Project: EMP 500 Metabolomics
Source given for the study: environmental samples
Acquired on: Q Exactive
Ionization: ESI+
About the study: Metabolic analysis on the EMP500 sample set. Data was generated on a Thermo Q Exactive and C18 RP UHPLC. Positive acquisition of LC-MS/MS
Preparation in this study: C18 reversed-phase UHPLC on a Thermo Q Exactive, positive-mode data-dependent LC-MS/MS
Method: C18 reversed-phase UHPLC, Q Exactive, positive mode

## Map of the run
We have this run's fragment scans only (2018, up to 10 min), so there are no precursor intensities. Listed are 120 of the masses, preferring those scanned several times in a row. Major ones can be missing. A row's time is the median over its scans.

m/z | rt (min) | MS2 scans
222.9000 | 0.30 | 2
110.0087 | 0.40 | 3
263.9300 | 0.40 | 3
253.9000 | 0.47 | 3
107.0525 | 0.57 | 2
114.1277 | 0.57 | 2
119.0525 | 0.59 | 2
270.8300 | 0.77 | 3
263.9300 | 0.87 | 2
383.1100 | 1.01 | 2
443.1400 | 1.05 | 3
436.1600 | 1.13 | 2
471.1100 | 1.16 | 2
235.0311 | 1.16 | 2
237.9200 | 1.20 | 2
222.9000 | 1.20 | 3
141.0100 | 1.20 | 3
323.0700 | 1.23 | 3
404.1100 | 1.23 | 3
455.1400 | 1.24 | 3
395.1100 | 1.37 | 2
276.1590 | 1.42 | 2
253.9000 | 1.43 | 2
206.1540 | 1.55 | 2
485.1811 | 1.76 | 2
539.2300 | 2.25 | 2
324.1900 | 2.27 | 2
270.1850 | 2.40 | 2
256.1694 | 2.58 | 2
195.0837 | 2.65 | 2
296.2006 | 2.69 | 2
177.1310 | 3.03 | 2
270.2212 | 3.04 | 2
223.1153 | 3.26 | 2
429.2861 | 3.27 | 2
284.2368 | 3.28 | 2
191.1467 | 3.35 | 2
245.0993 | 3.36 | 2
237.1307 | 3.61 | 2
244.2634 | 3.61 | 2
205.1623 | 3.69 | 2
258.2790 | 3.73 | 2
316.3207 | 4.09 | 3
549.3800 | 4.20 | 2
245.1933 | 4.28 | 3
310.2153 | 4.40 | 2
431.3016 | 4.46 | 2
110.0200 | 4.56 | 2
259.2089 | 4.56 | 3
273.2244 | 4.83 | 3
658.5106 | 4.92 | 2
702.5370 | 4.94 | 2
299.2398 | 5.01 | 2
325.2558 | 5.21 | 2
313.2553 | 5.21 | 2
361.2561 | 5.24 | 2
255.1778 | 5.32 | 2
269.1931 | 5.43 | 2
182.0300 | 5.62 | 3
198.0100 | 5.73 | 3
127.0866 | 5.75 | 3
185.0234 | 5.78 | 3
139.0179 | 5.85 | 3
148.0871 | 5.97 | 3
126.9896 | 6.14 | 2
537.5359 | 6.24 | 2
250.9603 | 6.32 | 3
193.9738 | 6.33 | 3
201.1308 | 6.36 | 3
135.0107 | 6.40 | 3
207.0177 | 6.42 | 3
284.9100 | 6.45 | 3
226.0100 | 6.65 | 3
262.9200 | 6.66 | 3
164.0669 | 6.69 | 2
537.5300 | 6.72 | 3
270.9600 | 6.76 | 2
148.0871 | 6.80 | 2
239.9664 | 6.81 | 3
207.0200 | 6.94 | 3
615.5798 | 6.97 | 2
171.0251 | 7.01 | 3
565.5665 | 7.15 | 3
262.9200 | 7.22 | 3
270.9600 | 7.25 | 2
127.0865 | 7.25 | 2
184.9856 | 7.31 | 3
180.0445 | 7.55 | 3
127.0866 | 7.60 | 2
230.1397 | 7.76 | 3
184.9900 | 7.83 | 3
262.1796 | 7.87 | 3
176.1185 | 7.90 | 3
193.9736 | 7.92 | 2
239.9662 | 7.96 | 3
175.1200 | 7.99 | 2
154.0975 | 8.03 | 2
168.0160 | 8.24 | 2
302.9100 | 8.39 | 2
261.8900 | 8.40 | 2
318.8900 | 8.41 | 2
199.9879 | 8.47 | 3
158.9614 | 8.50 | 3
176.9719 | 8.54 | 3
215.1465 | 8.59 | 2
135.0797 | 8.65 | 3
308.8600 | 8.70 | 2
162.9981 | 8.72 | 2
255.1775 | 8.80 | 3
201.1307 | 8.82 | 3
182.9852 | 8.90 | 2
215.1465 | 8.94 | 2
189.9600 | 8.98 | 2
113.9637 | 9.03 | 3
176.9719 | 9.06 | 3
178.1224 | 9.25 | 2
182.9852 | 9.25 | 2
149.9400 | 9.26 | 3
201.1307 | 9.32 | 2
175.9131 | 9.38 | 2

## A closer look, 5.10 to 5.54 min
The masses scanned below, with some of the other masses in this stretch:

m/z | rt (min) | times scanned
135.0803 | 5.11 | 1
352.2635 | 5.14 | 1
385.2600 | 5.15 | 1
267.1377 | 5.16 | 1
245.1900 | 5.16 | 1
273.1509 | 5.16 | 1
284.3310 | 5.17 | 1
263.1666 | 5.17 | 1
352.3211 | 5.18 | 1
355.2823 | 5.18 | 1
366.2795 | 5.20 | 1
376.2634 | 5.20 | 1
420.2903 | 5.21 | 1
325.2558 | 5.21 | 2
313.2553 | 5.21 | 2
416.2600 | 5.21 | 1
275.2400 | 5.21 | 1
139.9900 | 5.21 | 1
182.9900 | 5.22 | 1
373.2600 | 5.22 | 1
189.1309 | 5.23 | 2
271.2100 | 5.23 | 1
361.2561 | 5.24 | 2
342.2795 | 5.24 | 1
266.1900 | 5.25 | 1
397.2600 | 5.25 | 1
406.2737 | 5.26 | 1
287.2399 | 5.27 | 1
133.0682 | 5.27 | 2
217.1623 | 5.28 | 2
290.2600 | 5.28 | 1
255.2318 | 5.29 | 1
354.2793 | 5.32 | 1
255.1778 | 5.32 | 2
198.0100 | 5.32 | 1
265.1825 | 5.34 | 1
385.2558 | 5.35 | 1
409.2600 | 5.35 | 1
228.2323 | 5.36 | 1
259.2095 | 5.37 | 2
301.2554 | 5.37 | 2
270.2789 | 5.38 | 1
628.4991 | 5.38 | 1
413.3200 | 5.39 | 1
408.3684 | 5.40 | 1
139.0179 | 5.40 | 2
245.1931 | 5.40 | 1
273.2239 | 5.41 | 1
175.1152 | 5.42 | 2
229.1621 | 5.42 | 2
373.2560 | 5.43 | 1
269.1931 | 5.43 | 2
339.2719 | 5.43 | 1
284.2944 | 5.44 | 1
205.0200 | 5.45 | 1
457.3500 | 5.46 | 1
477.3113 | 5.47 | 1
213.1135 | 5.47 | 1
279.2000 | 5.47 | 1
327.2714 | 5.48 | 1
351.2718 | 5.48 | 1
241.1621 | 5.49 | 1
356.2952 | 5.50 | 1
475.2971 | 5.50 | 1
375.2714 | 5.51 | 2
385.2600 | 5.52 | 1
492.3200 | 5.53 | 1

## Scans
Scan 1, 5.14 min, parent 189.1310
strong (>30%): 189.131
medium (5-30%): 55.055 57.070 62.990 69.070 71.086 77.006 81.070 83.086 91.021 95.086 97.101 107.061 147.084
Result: C10H21OS+; most likely C10H20OS as [M+H]+. No structure assigned.
Peaks:
  55.055 C4H7+
  57.070 C4H9+
  62.990 CH3OS+
  69.070 C5H9+
  71.086 C5H11+
  77.006 C2H5OS+
  81.070 C6H9+
  83.086 C6H11+
  91.021 C3H7OS+
  95.086 C7H11+
  97.101 C7H13+
  147.084 C7H15OS+
  189.131 precursor

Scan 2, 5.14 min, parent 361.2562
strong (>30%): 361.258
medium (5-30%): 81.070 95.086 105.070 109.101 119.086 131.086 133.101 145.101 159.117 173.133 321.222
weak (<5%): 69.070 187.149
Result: Low-mass fragments fit 173.133 C13H17+, 159.117 C12H15+, 145.101 C11H13+, 133.101 C10H13+, 131.086 C10H11+, 119.086 C9H11+, 109.101 C8H13+, 105.070 C8H9+, 95.086 C7H11+, 81.070 C6H9+, 69.070 C5H9+.

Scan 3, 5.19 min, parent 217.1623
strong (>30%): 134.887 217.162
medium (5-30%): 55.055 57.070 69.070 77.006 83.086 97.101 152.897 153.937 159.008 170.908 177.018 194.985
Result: Ion formula C12H25OS+; adduct and structure open. A better scan would help confirm this.

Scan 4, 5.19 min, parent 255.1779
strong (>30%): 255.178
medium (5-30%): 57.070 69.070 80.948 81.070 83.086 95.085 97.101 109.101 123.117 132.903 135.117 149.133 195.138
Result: Best ion formula, uncertain: C15H27OS+.
Peaks:
  57.070 C4H9+
  69.070 C5H9+
  81.070 C6H9+
  83.086 C6H11+
  95.085 C7H11+
  97.101 C7H13+
  109.101 C8H13+
  123.117 C9H15+
  135.117 C10H15+
  149.133 C11H17+
  255.178 precursor

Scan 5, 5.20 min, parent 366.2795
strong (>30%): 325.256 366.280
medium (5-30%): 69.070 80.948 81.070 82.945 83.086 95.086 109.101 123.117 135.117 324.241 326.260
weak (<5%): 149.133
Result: Low-mass fragments fit 149.133 C11H17+, 135.117 C10H15+, 123.117 C9H15+, 109.101 C8H13+, 95.086 C7H11+, 83.086 C6H11+, 81.070 C6H9+, 69.070 C5H9+.

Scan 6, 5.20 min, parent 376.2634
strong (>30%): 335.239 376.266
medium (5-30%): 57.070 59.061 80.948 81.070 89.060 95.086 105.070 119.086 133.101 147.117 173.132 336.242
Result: Low-mass fragments fit 173.132 C13H17+, 147.117 C11H15+, 133.101 C10H13+, 119.086 C9H11+, 105.070 C8H9+, 95.086 C7H11+, 89.060 C4H9O2+, 81.070 C6H9+, 59.061 C2H7N2+, 57.070 C4H9+. Often a marker: 89.060 (polyethylene glycol unit); isomers are possible.

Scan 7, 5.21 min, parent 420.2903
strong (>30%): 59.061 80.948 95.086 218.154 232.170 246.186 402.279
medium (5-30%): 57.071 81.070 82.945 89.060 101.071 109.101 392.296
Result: Losses from the precursor: H2O to 402.279, CO to 392.296. Low-mass fragments fit 109.101 C8H13+, 101.071 C4H9N2O+, 95.086 C7H11+, 89.060 C4H9O2+, 81.070 C6H9+, 59.061 C2H7N2+.

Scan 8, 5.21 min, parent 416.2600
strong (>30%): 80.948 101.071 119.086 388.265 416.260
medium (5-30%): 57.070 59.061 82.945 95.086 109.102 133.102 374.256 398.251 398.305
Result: Losses from the precursor: CO to 388.265. Low-mass fragments fit 133.102 C10H13+, 119.086 C9H11+, 101.071 C4H9N2O+, 95.086 C7H11+, 57.070 C4H9+.

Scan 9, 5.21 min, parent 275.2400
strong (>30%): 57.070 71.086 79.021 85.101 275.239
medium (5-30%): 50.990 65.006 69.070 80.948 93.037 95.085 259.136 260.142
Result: C16H35OS+; most likely C16H34OS as [M+H]+. No structure assigned.
Peaks:
  50.990 H3OS+
  57.070 C4H9+
  65.006 CH5OS+
  69.070 C5H9+
  71.086 C5H11+
  79.021 C2H7OS+
  85.101 C6H13+
  93.037 C3H9OS+
  95.085 C7H11+
  275.239 precursor

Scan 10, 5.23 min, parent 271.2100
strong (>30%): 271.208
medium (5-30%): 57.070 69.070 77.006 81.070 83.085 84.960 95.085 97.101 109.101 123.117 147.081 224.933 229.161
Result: Low-mass fragments fit 123.117 C9H15+, 109.101 C8H13+, 97.101 C7H13+, 95.085 C7H11+, 83.085 C6H11+, 81.070 C6H9+, 69.070 C5H9+, 57.070 C4H9+.

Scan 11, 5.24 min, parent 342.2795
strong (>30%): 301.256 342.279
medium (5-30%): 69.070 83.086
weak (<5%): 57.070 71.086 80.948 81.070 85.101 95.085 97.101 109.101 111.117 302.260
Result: Low-mass fragments fit 111.117 C8H15+, 109.101 C8H13+, 97.101 C7H13+, 95.085 C7H11+, 85.101 C6H13+, 83.086 C6H11+, 81.070 C6H9+, 71.086 C5H11+, 69.070 C5H9+, 57.070 C4H9+.

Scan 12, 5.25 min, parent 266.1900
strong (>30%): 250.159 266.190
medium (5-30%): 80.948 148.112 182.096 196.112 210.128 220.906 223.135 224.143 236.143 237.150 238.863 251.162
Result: C19H24N+; most likely C19H23N as [M+H]+. No structure assigned.
Peaks:
  148.112 C10H14N+
  182.096 C13H12N+
  196.112 C14H14N+
  210.128 C15H16N+
  224.143 C16H18N+
  236.143 C17H18N+
  250.159 C18H20N+
  266.190 precursor

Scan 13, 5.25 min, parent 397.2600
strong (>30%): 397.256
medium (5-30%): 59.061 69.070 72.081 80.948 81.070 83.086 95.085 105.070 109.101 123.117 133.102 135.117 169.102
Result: Low-mass fragments fit 135.117 C10H15+, 133.102 C10H13+, 123.117 C9H15+, 109.101 C8H13+, 105.070 C8H9+, 95.085 C7H11+, 83.086 C6H11+, 81.070 C6H9+, 72.081 C4H10N+, 69.070 C5H9+, 59.061 C2H7N2+. Formula candidates: C23H33N4O2+ 0.46.

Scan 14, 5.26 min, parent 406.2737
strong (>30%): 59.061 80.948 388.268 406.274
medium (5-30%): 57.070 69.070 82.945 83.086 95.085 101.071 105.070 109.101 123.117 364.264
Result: Best ion formula, uncertain: C27H36NO2+. A better scan would help confirm this.

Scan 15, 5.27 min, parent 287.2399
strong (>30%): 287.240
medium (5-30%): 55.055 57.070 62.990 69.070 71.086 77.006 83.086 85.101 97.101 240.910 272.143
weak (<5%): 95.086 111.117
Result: Low-mass fragments fit 111.117 C8H15+, 97.101 C7H13+, 85.101 C6H13+, 83.086 C6H11+, 71.086 C5H11+, 69.070 C5H9+, 57.070 C4H9+, 55.055 C4H7+. Formula candidates: C17H35OS+ 0.18.

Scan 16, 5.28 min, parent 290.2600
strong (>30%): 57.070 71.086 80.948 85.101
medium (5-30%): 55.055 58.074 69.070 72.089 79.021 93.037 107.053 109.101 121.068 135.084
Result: Low-mass fragments fit 109.101 C8H13+, 85.101 C6H13+, 71.086 C5H11+, 69.070 C5H9+, 57.070 C4H9+.

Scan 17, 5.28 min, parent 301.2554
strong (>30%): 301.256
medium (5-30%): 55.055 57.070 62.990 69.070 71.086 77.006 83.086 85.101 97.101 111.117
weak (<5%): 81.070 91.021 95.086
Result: Low-mass fragments fit 111.117 C8H15+, 97.101 C7H13+, 95.086 C7H11+, 85.101 C6H13+, 83.086 C6H11+, 81.070 C6H9+, 71.086 C5H11+, 69.070 C5H9+, 57.070 C4H9+, 55.055 C4H7+. Formula candidates: C18H37OS+ 0.20.

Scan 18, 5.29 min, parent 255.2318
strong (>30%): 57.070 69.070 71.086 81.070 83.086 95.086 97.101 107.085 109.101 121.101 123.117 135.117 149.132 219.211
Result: Ion formula C16H31O2+; adduct and structure open. Class: Fatty Acyls.
Peaks:
  57.070 C4H9+
  69.070 C5H9+
  71.086 C5H11+
  81.070 C6H9+
  83.086 C6H11+
  95.086 C7H11+
  97.101 C7H13+
  107.085 C8H11+
  109.101 C8H13+
  121.101 C9H13+
  123.117 C9H15+
  135.117 C10H15+
  219.211 C16H27+

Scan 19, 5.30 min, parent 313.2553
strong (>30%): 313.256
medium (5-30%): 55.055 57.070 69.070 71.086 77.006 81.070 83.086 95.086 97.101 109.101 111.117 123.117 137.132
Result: Low-mass fragments fit 137.132 C10H17+, 123.117 C9H15+, 111.117 C8H15+, 109.101 C8H13+, 97.101 C7H13+, 95.086 C7H11+, 83.086 C6H11+, 81.070 C6H9+, 71.086 C5H11+, 69.070 C5H9+, 57.070 C4H9+, 55.055 C4H7+. Formula candidates: C19H37OS+ 0.13.

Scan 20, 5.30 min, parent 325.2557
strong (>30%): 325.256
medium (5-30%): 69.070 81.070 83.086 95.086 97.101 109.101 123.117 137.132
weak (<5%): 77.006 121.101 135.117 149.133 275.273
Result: Best ion formula, uncertain: C20H37OS+.
Peaks:
  69.070 C5H9+
  77.006 C2H5OS+
  81.070 C6H9+
  83.086 C6H11+
  95.086 C7H11+
  97.101 C7H13+
  109.101 C8H13+
  121.101 C9H13+
  123.117 C9H15+
  135.117 C10H15+
  137.132 C10H17+
  149.133 C11H17+
  275.273 C20H35+
  325.256 precursor

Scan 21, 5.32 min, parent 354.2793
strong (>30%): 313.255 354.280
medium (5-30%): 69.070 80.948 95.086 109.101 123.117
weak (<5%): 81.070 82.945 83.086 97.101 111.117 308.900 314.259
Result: Best ion formula, uncertain: C24H36NO+.

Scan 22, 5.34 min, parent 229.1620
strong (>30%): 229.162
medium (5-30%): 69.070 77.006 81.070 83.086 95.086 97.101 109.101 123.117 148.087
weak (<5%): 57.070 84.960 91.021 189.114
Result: Low-mass fragments fit 123.117 C9H15+, 109.101 C8H13+, 97.101 C7H13+, 95.086 C7H11+, 83.086 C6H11+, 81.070 C6H9+, 69.070 C5H9+, 57.070 C4H9+.

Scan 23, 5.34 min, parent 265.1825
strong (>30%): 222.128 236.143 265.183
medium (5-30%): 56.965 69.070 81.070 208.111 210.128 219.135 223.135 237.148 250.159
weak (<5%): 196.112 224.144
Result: Not annotated.

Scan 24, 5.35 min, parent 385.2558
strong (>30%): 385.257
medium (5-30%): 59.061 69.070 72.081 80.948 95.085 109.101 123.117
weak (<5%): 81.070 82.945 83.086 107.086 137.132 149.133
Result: Low-mass fragments fit 149.133 C11H17+, 137.132 C10H17+, 123.117 C9H15+, 109.101 C8H13+, 107.086 C8H11+, 95.085 C7H11+, 83.086 C6H11+, 81.070 C6H9+, 72.081 C4H10N+, 69.070 C5H9+, 59.061 C2H7N2+.

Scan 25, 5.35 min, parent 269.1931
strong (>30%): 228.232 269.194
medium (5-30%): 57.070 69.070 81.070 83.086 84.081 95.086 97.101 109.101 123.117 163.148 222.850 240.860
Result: Low-mass fragments fit 163.148 C12H19+, 123.117 C9H15+, 109.101 C8H13+, 97.101 C7H13+, 95.086 C7H11+, 84.081 C5H10N+, 83.086 C6H11+, 81.070 C6H9+, 69.070 C5H9+, 57.070 C4H9+.

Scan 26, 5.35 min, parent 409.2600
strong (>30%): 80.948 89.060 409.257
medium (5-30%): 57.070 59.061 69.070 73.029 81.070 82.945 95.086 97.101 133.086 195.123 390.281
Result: Low-mass fragments fit 133.086 C6H13O3+, 97.101 C7H13+, 95.086 C7H11+, 89.060 C4H9O2+, 81.070 C6H9+, 73.029 C3H5O2+, 69.070 C5H9+, 59.061 C2H7N2+. Often a marker: 133.086 (polyethylene glycol unit), 89.060 (polyethylene glycol unit); isomers are possible.

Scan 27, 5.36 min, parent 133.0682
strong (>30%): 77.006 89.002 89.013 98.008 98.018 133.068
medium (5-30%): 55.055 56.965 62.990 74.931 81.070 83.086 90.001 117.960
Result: C6H13OS+; most likely C6H12OS as [M+H]+. No structure assigned.

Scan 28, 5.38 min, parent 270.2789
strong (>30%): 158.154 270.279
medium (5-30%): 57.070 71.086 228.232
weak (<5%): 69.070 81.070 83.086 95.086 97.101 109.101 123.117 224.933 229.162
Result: C17H36NO+; most likely C17H35NO as [M+H]+. No structure assigned.
Chance of each structure for C17H35NO [M+H]+:
  N,N-bis(2-ethylhexyl)formamide, CCCCC(CC)CN(C=O)CC(CC)CCCC, p=28%
  N,N-dioctylformamide, CCCCCCCCN(C=O)CCCCCCCC, p=6%
  N-octylnonanamide, CCCCCCCCNC(=O)CCCCCCCC, p=4%
  something else, p=62%
Peaks:
  57.070 C4H9+
  69.070 C5H9+
  71.086 C5H11+
  81.070 C6H9+
  83.086 C6H11+
  95.086 C7H11+
  97.101 C7H13+
  109.101 C8H13+
  123.117 C9H15+
  158.154 C9H20NO+
  228.232 C14H30NO+
  270.279 precursor

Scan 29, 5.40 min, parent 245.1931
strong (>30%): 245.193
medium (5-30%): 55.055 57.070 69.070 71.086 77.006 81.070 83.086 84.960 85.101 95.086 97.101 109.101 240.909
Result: C14H29OS+; most likely C14H28OS as [M+H]+. No structure assigned.
Peaks:
  55.055 C4H7+
  57.070 C4H9+
  69.070 C5H9+
  71.086 C5H11+
  77.006 C2H5OS+
  81.070 C6H9+
  83.086 C6H11+
  85.101 C6H13+
  95.086 C7H11+
  97.101 C7H13+
  109.101 C8H13+
  245.193 precursor

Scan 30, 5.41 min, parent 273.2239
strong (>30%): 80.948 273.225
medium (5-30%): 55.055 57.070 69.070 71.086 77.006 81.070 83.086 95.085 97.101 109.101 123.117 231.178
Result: Losses from the precursor: C3H6 to 231.178. Low-mass fragments fit 97.101 C7H13+, 83.086 C6H11+, 71.086 C5H11+, 69.070 C5H9+, 57.070 C4H9+, 55.055 C4H7+.

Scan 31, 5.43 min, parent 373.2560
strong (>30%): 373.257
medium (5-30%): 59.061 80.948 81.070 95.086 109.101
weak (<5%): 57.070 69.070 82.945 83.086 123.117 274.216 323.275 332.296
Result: Low-mass fragments fit 123.117 C9H15+, 109.101 C8H13+, 95.086 C7H11+, 83.086 C6H11+, 81.070 C6H9+, 69.070 C5H9+, 59.061 C2H7N2+, 57.070 C4H9+.

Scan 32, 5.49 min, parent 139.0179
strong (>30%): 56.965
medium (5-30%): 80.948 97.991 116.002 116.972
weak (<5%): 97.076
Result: Likely inorganic or metal-containing ion.

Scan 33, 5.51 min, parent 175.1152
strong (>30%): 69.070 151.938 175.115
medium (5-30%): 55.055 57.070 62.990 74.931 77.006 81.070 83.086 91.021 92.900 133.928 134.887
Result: Best ion formula, uncertain: C9H19OS+.
Chance of each structure for C9H18OS [M+H]+:
  CCCCCCCCC=S=O (in silico), p=13%
  something else, p=87%
Peaks:
  55.055 C4H7+
  57.070 C4H9+
  62.990 CH3OS+
  69.070 C5H9+
  77.006 C2H5OS+
  81.070 C6H9+
  83.086 C6H11+
  91.021 C3H7OS+
  175.115 precursor

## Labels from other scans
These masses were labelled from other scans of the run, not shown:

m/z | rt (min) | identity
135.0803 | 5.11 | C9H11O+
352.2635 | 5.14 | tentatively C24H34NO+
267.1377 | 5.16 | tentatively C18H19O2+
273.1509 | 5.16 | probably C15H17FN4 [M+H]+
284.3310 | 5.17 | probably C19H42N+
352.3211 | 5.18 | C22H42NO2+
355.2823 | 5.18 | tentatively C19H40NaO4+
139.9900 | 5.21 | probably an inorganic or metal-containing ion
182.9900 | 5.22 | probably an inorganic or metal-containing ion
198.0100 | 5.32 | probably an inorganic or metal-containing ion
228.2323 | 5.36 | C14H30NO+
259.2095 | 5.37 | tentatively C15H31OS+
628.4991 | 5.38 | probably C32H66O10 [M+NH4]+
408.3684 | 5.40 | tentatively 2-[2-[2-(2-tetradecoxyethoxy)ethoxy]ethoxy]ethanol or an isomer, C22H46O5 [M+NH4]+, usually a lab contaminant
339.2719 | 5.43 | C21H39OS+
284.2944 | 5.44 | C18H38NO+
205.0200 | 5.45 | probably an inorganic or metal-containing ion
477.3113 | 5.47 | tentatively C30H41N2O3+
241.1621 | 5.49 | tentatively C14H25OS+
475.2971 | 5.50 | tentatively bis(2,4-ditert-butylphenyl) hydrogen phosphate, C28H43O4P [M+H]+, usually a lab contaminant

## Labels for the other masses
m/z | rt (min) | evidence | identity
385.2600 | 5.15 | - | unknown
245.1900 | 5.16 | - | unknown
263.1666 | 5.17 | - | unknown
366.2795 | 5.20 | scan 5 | unknown
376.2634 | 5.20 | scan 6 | unknown
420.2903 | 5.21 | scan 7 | unknown
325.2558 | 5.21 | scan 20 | tentatively C20H37OS+
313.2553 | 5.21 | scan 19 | unknown
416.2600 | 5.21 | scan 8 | unknown
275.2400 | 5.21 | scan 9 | probably C16H34OS [M+H]+
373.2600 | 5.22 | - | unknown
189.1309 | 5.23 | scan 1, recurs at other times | probably C10H20OS [M+H]+ (perhaps background, or a peak's tail)
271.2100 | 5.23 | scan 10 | unknown
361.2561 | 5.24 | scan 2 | unknown
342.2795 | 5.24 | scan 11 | unknown
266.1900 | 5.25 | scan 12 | probably C19H23N [M+H]+
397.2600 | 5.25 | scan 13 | unknown
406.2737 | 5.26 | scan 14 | tentatively C27H36NO2+
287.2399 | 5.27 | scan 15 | unknown
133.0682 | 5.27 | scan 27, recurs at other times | probably C6H12OS [M+H]+ (perhaps background, or a peak's tail)
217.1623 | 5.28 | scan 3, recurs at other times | probably C12H25OS+ (perhaps background, or a peak's tail)
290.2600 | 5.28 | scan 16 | unknown
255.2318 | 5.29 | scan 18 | C16H31O2+
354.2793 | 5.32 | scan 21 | tentatively C24H36NO+
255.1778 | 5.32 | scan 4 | tentatively C15H27OS+
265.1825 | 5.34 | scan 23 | unknown
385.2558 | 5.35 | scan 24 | unknown
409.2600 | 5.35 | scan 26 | unknown
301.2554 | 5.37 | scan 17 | unknown
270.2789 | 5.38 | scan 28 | probably C17H35NO [M+H]+
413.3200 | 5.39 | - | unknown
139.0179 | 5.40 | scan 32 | probably an inorganic or metal-containing ion
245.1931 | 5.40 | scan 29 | probably C14H28OS [M+H]+
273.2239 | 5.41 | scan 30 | unknown
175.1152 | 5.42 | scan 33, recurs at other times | tentatively C9H19OS+ (perhaps background, or a peak's tail)
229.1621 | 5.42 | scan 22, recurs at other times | unknown (perhaps background, or a peak's tail)
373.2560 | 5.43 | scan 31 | unknown
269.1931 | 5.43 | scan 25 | unknown
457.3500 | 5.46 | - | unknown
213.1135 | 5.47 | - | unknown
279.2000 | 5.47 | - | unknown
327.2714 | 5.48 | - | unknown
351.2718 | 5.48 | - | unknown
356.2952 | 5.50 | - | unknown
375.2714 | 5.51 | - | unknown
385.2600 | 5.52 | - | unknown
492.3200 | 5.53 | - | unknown